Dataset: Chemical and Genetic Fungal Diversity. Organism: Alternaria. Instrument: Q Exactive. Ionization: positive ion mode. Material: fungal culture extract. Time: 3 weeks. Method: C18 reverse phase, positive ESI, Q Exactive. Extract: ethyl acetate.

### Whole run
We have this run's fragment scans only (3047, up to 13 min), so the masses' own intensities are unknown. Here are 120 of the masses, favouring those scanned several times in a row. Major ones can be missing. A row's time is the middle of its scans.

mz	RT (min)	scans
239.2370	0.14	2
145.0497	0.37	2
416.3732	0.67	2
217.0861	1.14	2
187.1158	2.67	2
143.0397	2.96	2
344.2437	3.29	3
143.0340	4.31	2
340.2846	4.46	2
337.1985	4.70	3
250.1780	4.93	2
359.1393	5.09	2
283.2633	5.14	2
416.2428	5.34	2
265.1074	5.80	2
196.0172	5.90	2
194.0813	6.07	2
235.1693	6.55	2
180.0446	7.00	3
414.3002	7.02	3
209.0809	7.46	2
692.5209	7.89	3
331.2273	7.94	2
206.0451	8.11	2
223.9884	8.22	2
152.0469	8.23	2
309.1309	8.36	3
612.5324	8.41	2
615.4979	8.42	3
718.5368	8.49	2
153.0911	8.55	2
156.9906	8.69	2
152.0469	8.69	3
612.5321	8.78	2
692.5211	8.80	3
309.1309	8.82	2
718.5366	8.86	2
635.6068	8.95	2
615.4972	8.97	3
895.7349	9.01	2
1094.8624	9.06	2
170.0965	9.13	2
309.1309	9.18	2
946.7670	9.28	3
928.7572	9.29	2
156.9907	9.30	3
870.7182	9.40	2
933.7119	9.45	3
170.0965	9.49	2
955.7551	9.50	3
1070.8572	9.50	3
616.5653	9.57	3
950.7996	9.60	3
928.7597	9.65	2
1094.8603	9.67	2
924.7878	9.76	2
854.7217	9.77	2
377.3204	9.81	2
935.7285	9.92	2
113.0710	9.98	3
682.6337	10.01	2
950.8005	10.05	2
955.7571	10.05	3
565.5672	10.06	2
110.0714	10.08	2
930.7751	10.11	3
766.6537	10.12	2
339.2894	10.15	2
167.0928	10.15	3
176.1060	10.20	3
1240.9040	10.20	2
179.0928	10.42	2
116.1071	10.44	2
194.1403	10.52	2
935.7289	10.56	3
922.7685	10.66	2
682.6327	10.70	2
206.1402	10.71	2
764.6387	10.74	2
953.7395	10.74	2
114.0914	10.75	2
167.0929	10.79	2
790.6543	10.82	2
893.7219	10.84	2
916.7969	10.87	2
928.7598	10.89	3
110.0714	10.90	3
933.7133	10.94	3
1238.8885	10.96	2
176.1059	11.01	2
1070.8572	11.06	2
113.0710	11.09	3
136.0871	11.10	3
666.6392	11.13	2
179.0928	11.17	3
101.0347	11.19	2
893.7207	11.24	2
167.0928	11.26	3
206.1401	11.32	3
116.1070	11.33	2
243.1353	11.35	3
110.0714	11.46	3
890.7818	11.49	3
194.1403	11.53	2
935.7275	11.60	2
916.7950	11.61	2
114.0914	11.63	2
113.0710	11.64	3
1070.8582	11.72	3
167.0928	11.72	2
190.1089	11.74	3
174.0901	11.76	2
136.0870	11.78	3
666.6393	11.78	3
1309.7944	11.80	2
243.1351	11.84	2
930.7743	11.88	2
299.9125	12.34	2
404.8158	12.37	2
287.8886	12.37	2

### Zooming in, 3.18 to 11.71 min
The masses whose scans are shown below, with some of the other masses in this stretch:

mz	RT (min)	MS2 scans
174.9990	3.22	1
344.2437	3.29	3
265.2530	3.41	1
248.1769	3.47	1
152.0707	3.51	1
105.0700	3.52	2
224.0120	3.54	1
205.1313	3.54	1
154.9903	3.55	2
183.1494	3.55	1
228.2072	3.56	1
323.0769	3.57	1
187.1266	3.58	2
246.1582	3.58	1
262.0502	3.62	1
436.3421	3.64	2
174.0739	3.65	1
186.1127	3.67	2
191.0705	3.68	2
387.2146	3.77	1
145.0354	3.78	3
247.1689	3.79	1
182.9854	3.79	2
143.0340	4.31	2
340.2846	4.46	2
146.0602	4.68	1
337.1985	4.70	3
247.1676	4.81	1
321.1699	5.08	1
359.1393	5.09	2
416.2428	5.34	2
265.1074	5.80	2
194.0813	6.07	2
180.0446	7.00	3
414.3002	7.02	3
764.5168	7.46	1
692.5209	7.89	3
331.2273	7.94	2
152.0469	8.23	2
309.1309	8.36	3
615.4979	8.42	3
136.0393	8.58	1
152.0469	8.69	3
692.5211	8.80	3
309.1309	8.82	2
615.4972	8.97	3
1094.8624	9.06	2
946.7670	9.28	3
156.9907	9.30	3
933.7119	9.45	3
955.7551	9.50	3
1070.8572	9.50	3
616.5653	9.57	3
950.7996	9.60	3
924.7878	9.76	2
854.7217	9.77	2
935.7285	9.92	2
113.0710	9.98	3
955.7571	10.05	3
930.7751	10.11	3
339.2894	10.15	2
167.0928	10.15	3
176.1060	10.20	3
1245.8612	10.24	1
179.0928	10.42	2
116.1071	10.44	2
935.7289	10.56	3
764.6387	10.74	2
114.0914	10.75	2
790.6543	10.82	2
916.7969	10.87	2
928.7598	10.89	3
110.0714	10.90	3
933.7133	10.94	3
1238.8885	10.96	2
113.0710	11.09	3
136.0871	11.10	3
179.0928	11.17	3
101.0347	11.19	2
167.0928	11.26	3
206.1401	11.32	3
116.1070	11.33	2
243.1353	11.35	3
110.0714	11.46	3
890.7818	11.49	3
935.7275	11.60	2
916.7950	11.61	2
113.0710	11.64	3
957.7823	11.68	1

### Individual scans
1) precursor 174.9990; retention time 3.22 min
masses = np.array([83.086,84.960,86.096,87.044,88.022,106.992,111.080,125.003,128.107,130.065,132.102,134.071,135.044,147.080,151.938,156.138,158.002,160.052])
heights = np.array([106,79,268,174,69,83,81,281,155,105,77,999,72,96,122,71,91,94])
Unassigned.

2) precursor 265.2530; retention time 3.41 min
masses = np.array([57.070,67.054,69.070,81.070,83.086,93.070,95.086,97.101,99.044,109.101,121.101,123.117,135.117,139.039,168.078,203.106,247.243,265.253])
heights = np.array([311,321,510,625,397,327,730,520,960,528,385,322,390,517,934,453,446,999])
The ion is C18H33O+.
Peak formulas, by exact mass: 57.070 C4H9+; 67.054 C5H7+; 69.070 C5H9+; 81.070 C6H9+; 83.086 C6H11+; 93.070 C7H9+; 95.086 C7H11+; 97.101 C7H13+; 109.101 C8H13+; 121.101 C9H13+; 123.117 C9H15+; 135.117 C10H15+; 247.243 C18H31+ loss of H2O; 265.253 C18H33O+ (precursor)

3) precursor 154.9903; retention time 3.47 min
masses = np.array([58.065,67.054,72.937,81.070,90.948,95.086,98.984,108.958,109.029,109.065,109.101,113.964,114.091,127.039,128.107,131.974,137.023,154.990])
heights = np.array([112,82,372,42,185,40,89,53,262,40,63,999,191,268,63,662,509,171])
Likely iron adduct ion: FeC4H7N2O+.

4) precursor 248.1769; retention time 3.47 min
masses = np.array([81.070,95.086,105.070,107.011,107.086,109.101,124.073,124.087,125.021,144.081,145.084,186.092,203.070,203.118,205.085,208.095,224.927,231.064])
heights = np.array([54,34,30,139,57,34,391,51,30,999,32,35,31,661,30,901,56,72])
Ion formula probably C14H22N3O+. A better scan would help confirm this.
Peak formulas, by exact mass: 81.070 C6H9+; 107.011 C4HN3O+•; 107.086 C8H11+; 124.087 C6H10N3+; 144.081 C10H10N+; 203.118 C12H15N2O+ loss of C2H7N

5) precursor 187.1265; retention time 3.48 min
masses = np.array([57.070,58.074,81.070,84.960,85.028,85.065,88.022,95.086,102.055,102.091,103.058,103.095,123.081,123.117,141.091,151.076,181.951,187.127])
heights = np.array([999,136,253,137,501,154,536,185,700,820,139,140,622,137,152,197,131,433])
Ion formula probably C9H19N2S+. The call may need more than this one scan. Some main peaks are unassigned, so the spectrum may be mixed.

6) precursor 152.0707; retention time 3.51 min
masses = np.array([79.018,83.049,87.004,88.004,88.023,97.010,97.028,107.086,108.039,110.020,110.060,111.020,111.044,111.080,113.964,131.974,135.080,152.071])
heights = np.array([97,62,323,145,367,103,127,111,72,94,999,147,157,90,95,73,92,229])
Likely formula C8H9NO2 ([M+H]+, ion C8H10NO2+).
Possible structures for C8H9NO2 [M+H]+ (probability): 17% Acetaminophen, CC(=O)Nc1ccc(O)cc1; 8% 3-Acetamidophenol, CC(=O)Nc1cccc(O)c1; 75% other
Peak formulas, by exact mass: 79.018 C5H3O+ loss of C3H7NO; 83.049 C5H7O+ loss of C3H3NO; 97.028 C5H5O2+ loss of C3H5N; 110.060 C6H8NO+ loss of C2H2O; 111.044 C6H7O2+ loss of C2H3N; 152.071 C8H10NO2+ (precursor)

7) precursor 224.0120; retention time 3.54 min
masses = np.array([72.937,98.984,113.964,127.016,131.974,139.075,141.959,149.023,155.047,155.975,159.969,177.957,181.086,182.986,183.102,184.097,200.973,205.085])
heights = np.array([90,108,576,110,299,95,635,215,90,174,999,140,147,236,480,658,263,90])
Likely iron adduct ion: FeC7H10N3O2+.

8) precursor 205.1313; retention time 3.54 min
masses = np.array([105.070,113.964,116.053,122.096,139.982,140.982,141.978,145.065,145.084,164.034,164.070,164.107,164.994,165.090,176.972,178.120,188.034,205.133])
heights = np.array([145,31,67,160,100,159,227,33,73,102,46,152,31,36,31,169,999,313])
Ion formula probably C10H18N2NaO+. A better scan would help confirm this. Some main peaks are unassigned, so the spectrum may be mixed.

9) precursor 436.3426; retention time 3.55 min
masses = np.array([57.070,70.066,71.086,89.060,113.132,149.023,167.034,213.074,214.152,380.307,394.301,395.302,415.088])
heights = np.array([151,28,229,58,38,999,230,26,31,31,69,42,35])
Likely formula C26H42O4 ([M+NH4]+, ion C26H46NO4+). Likely class: Benzene and substituted derivatives.
Possible structures for C26H42O4 [M+NH4]+ (probability): 11% Dinonyl phthalate, CCCCCCCCCOC(=O)c1ccccc1C(=O)OCCCCCCCCC; 5% Octyl decyl phthalate, CCCCCCCCCCOC(=O)c1ccccc1C(=O)OCCCCCCCC; 4% 1-O-heptyl 2-O-undecyl benzene-1,2-dicarboxylate, CCCCCCCCCCCOC(=O)c1ccccc1C(=O)OCCCCCCC; 3% bis(2-ethylheptyl) benzene-1,2-dicarboxylate, CCCCCC(CC)COC(=O)c1ccccc1C(=O)OCC(CC)CCCCC; 77% other
Peak formulas, by exact mass: 57.070 C4H9+; 71.086 C5H11+; 149.023 C8H5O3+; 167.034 C8H7O4+

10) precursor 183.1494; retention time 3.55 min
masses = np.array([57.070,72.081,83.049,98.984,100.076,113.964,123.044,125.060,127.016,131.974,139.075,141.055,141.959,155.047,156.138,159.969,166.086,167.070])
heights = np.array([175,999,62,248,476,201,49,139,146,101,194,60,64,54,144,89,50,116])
Ion formula probably C10H19N2O+. Another ion of the same compound would help confirm this.
Peak formulas, by exact mass: 57.070 C4H9+; 72.081 C4H10N+; 83.049 C5H7O+; 100.076 C5H10NO+ loss of C5H9N; 156.138 C9H18NO+ loss of HCN

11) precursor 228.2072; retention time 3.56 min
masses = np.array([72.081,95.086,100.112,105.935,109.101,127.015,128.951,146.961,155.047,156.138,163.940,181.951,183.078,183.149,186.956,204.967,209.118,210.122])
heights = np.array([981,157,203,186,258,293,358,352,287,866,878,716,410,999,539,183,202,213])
The ion is C12H26N3O+. A better scan would help confirm this. Some main peaks are unassigned, so the spectrum may be mixed.

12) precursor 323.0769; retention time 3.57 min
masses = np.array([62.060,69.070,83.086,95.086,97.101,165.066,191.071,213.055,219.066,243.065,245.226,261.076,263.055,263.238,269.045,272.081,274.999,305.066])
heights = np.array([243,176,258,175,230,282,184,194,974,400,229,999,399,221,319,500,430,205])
Likely formula C15H14O8 ([M+H]+, ion C15H15O8+). A better scan would help confirm this.
Peak formulas, by exact mass: 69.070 C5H9+; 95.086 C7H11+; 191.071 C11H11O3+; 213.055 C13H9O3+; 219.066 C12H11O4+; 243.065 C14H11O4+ loss of CH4O4; 261.076 C14H13O5+ loss of CH2O3; 263.055 C13H11O6+ loss of C2H4O2; 269.045 C15H9O5+ loss of 3 H2O; 305.066 C15H13O7+ loss of H2O

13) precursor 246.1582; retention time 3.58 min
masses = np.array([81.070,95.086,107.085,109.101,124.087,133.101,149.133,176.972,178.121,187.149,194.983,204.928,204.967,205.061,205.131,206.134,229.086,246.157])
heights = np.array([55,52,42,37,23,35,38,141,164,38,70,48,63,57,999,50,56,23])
Small ions: 95.086 C7H11+, 81.070 C6H9+.

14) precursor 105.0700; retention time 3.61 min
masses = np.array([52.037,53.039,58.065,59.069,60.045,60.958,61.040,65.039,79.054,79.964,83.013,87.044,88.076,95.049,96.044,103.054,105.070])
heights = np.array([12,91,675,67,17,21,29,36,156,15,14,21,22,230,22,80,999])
The ion is C8H9+.

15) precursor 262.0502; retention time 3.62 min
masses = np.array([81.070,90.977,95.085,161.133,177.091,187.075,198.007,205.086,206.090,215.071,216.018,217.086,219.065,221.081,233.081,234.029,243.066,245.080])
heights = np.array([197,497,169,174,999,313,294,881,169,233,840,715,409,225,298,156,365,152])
Likely calcium adduct ion: CaC7H15N4O2Cl+.

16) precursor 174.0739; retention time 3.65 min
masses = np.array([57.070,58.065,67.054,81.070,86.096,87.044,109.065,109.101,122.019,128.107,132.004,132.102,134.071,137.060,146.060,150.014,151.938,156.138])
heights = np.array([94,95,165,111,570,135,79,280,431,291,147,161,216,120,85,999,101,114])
Small ions: 58.065 C3H8N+.

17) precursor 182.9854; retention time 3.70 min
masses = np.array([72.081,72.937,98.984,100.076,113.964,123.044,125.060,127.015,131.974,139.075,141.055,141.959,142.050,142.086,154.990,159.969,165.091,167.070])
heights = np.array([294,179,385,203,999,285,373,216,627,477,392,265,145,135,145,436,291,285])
Likely iron adduct ion: FeC5H7N2O2+.

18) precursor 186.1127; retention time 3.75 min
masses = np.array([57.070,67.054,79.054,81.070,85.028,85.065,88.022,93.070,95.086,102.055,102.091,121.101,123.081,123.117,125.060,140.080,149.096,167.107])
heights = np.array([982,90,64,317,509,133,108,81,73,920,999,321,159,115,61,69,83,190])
Likely formula C9H15NO3 ([M+H]+, ion C9H16NO3+).
Possible structures for C9H15NO3 [M+H]+ (probability): 7% CC(=O)CC(=O)NC(=O)CC(C)C (in silico); 6% 2-methyl-N-(3-oxobutanoyl)butanamide, CCC(C)C(=O)NC(=O)CC(C)=O; 4% N-(3-oxobutanoyl)pentanamide, CCCCC(=O)NC(=O)CC(C)=O; 83% other
Peak formulas, by exact mass: 57.070 C4H9+; 67.054 C5H7+; 79.054 C6H7+; 81.070 C6H9+; 85.028 C4H5O2+; 85.065 C5H9O+; 93.070 C7H9+ loss of C2H7NO3; 95.086 C7H11+ loss of C2H5NO3; 102.055 C4H8NO2+ loss of C5H8O; 102.091 C5H12NO+ loss of C4H4O2; 123.081 C8H11O+ loss of CH5NO2; 125.060 C7H9O2+ loss of C2H7NO

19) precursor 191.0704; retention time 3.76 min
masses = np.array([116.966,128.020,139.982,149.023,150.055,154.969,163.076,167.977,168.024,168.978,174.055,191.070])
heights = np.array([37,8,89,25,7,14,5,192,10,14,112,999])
The ion is C11H11O3+. A better scan would help confirm this.

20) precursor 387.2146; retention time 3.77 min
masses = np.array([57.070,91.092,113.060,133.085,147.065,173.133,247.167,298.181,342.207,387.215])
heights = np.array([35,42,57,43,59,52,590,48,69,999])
Likely formula C21H32O5 ([M+Na]+, ion C21H32NaO5+). A better scan would help confirm this.
Peak formulas, by exact mass: 57.070 C4H9+; 113.060 C6H9O2+; 147.065 C6H11O4+; 173.133 C13H17+; 247.167 C14H24NaO2+; 387.215 C21H32NaO5+ (precursor)

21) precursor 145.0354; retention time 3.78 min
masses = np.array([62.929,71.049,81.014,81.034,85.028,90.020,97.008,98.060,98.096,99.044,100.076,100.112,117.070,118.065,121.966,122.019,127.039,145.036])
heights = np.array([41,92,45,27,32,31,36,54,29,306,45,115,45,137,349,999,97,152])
Small ions: 99.044 C5H7O2+, 71.049 C4H7O+.

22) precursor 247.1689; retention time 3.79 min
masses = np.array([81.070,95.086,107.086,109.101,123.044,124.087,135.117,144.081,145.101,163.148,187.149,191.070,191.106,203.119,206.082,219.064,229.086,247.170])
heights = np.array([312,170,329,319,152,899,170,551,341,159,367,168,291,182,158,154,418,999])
Ion formula probably C16H23O2+.
Peak formulas, by exact mass: 81.070 C6H9+; 95.086 C7H11+; 107.086 C8H11+; 109.101 C8H13+; 123.044 C7H7O2+; 135.117 C10H15+; 145.101 C11H13+; 163.148 C12H19+ loss of C4H4O2; 187.149 C14H19+ loss of C2H4O2; 191.106 C12H15O2+ loss of C4H8; 247.170 C16H23O2+ (precursor)

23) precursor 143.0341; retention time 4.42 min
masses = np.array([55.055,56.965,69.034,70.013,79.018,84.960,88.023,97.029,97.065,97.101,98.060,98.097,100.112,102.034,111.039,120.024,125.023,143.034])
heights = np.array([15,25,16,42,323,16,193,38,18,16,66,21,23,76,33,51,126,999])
Likely formula C6H6O4 ([M+H]+, ion C6H7O4+).
Peak formulas, by exact mass: 55.055 C4H7+ loss of C2O4; 69.034 C4H5O+ loss of C2H2O3; 79.018 C5H3O+ loss of CH2O2 + H2O; 97.029 C5H5O2+ loss of CH2O2; 125.023 C6H5O3+ loss of H2O; 143.034 C6H7O4+ (precursor)

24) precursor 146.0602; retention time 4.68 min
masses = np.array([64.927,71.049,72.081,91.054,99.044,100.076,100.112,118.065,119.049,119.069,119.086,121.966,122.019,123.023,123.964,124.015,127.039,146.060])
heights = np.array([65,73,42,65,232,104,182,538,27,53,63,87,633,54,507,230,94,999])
Ion formula probably C9H8NO+. The call may need more than this one scan. Some main peaks are unassigned, so the spectrum may be mixed.

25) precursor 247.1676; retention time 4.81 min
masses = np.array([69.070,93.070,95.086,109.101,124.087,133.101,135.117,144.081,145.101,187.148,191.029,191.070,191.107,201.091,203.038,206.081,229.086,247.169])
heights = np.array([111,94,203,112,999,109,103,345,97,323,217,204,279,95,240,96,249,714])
Possibly a dimer of the ion at 124.087. Small ions: 145.101 C11H13+, 135.117 C10H15+, 133.101 C10H13+, 124.087 C6H10N3+, 109.101 C8H13+, 95.086 C7H11+, 93.070 C7H9+, 69.070 C5H9+.

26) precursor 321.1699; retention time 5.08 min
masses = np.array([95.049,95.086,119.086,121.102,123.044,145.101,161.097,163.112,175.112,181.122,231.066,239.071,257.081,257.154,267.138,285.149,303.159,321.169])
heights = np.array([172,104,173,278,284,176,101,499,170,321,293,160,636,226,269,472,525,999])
Likely formula C18H24O5 ([M+H]+, ion C18H25O5+).
Peak formulas, by exact mass: 95.049 C6H7O+; 95.086 C7H11+; 119.086 C9H11+; 121.102 C9H13+; 123.044 C7H7O2+; 145.101 C11H13+; 161.097 C11H13O+; 163.112 C11H15O+; 175.112 C12H15O+; 181.122 C11H17O2+; 257.154 C17H21O2+ loss of CH2O2 + H2O; 267.138 C18H19O2+ loss of 3 H2O; 285.149 C18H21O3+ loss of 2 H2O; 303.159 C18H23O4+ loss of H2O; 321.169 C18H25O5+ (precursor)

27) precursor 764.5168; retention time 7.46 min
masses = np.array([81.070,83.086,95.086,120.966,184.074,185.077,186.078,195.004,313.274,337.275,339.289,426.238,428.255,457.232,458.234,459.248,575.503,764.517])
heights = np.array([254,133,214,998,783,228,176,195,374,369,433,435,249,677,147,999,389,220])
A weak lead: PE 36:3, C41H76NO8P, [M+Na]+. Another ion of the same compound would help confirm this.
Peak formulas, by exact mass: 81.070 C6H9+; 83.086 C6H11+; 95.086 C7H11+; 195.004 C3H9NaO6P+; 313.274 C19H37O3+; 337.275 C21H37O3+; 339.289 C21H39O3+; 426.238 C20H38NNaO5P+; 457.232 C21H39NaO7P+; 459.248 C21H41NaO7P+; 764.517 C41H76NNaO8P+ (precursor)

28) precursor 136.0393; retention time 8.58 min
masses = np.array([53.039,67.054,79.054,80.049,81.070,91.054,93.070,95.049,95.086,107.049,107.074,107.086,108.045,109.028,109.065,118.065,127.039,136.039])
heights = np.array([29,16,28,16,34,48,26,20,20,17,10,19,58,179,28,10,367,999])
The ion is C7H6NO2+.

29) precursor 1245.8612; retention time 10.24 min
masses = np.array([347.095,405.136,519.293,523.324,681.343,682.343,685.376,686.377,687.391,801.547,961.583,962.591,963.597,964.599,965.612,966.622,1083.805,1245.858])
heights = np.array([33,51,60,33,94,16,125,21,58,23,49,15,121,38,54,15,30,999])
Unknown.

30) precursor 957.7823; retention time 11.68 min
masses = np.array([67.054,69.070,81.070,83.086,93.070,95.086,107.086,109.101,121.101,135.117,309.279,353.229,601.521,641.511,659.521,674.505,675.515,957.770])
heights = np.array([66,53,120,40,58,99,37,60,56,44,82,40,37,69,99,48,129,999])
Small ions: 135.117 C10H15+, 121.101 C9H13+, 109.101 C8H13+, 107.086 C8H11+, 95.086 C7H11+, 93.070 C7H9+, 83.086 C6H11+, 81.070 C6H9+, 69.070 C5H9+, 67.054 C5H7+.

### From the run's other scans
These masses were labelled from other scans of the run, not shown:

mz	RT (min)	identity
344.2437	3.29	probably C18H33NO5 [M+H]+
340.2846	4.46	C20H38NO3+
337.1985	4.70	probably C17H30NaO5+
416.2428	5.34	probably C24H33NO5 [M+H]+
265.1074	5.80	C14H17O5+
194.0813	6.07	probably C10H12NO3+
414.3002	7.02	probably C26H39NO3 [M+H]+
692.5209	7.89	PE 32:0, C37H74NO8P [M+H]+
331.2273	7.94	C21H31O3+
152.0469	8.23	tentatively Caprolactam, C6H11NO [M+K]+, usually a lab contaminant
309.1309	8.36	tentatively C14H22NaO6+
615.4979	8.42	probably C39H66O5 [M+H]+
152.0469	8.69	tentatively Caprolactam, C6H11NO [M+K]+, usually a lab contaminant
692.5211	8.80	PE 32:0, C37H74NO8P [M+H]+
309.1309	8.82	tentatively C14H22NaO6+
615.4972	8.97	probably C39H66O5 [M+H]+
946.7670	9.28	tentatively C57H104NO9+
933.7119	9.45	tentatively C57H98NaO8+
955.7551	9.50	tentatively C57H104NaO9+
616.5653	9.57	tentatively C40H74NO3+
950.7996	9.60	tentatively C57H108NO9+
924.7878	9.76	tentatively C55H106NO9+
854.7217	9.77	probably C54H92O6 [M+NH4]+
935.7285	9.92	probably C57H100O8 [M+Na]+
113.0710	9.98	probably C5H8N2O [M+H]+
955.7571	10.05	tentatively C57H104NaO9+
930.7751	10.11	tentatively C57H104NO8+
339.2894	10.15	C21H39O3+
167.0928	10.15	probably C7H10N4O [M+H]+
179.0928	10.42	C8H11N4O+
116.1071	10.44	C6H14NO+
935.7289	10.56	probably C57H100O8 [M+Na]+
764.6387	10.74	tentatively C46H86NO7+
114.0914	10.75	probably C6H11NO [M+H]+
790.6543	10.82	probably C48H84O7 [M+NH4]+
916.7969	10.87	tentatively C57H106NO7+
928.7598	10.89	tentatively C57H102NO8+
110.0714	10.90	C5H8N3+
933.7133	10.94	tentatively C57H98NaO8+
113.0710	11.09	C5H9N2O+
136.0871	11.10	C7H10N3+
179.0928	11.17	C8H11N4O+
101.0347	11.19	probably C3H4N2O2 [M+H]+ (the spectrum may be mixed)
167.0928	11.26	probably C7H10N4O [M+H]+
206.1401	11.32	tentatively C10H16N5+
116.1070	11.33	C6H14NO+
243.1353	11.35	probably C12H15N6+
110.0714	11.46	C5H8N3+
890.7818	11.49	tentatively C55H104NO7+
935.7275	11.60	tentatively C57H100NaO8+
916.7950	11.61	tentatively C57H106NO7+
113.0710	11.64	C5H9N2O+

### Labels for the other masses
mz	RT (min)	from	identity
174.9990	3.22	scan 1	unassigned
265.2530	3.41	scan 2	C18H33O+
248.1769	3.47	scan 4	tentatively C14H22N3O+
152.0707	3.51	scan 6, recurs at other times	probably C8H9NO2 [M+H]+ (perhaps background, or a peak's tail)
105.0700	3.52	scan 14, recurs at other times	probably C8H9+ (perhaps background, or a peak's tail)
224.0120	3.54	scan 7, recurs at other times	probably an iron adduct ion (perhaps background, or a peak's tail)
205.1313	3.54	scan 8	tentatively C10H18N2NaO+ (the spectrum may be mixed)
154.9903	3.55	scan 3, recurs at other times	probably an iron adduct ion (perhaps background, or a peak's tail)
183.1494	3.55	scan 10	tentatively C10H19N2O+
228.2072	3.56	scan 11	probably C12H26N3O+ (the spectrum may be mixed)
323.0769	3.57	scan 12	probably C15H14O8 [M+H]+
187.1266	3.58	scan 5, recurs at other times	tentatively C9H19N2S+ (the spectrum may be mixed) (perhaps background, or a peak's tail)
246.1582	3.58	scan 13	unassigned
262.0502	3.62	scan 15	probably a calcium adduct ion
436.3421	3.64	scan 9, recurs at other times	probably C26H42O4 [M+NH4]+ (perhaps background, or a peak's tail)
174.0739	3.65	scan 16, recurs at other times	unassigned (perhaps background, or a peak's tail)
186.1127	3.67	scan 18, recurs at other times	probably C9H15NO3 [M+H]+ (perhaps background, or a peak's tail)
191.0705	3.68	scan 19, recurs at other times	probably C11H11O3+ (perhaps background, or a peak's tail)
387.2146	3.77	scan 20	probably C21H32O5 [M+Na]+
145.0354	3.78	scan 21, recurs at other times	unassigned (perhaps background, or a peak's tail)
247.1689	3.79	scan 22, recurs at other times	tentatively C16H23O2+ (perhaps background, or a peak's tail)
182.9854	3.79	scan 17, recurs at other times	probably an iron adduct ion (perhaps background, or a peak's tail)
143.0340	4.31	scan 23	probably C6H6O4 [M+H]+
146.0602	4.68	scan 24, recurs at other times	tentatively C9H8NO+ (the spectrum may be mixed) (perhaps background, or a peak's tail)
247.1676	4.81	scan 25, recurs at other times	unassigned (perhaps background, or a peak's tail)
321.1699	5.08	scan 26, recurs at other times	probably C18H24O5 [M+H]+ (perhaps background, or a peak's tail)
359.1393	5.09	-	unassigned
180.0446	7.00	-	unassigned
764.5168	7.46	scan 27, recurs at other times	tentatively PE 36:3, C41H76NO8P [M+Na]+ (perhaps background, or a peak's tail)
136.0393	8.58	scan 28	probably C7H6NO2+
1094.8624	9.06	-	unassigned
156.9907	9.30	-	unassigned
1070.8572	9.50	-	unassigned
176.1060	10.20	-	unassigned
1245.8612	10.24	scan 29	unassigned
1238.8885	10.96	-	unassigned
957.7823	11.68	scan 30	unassigned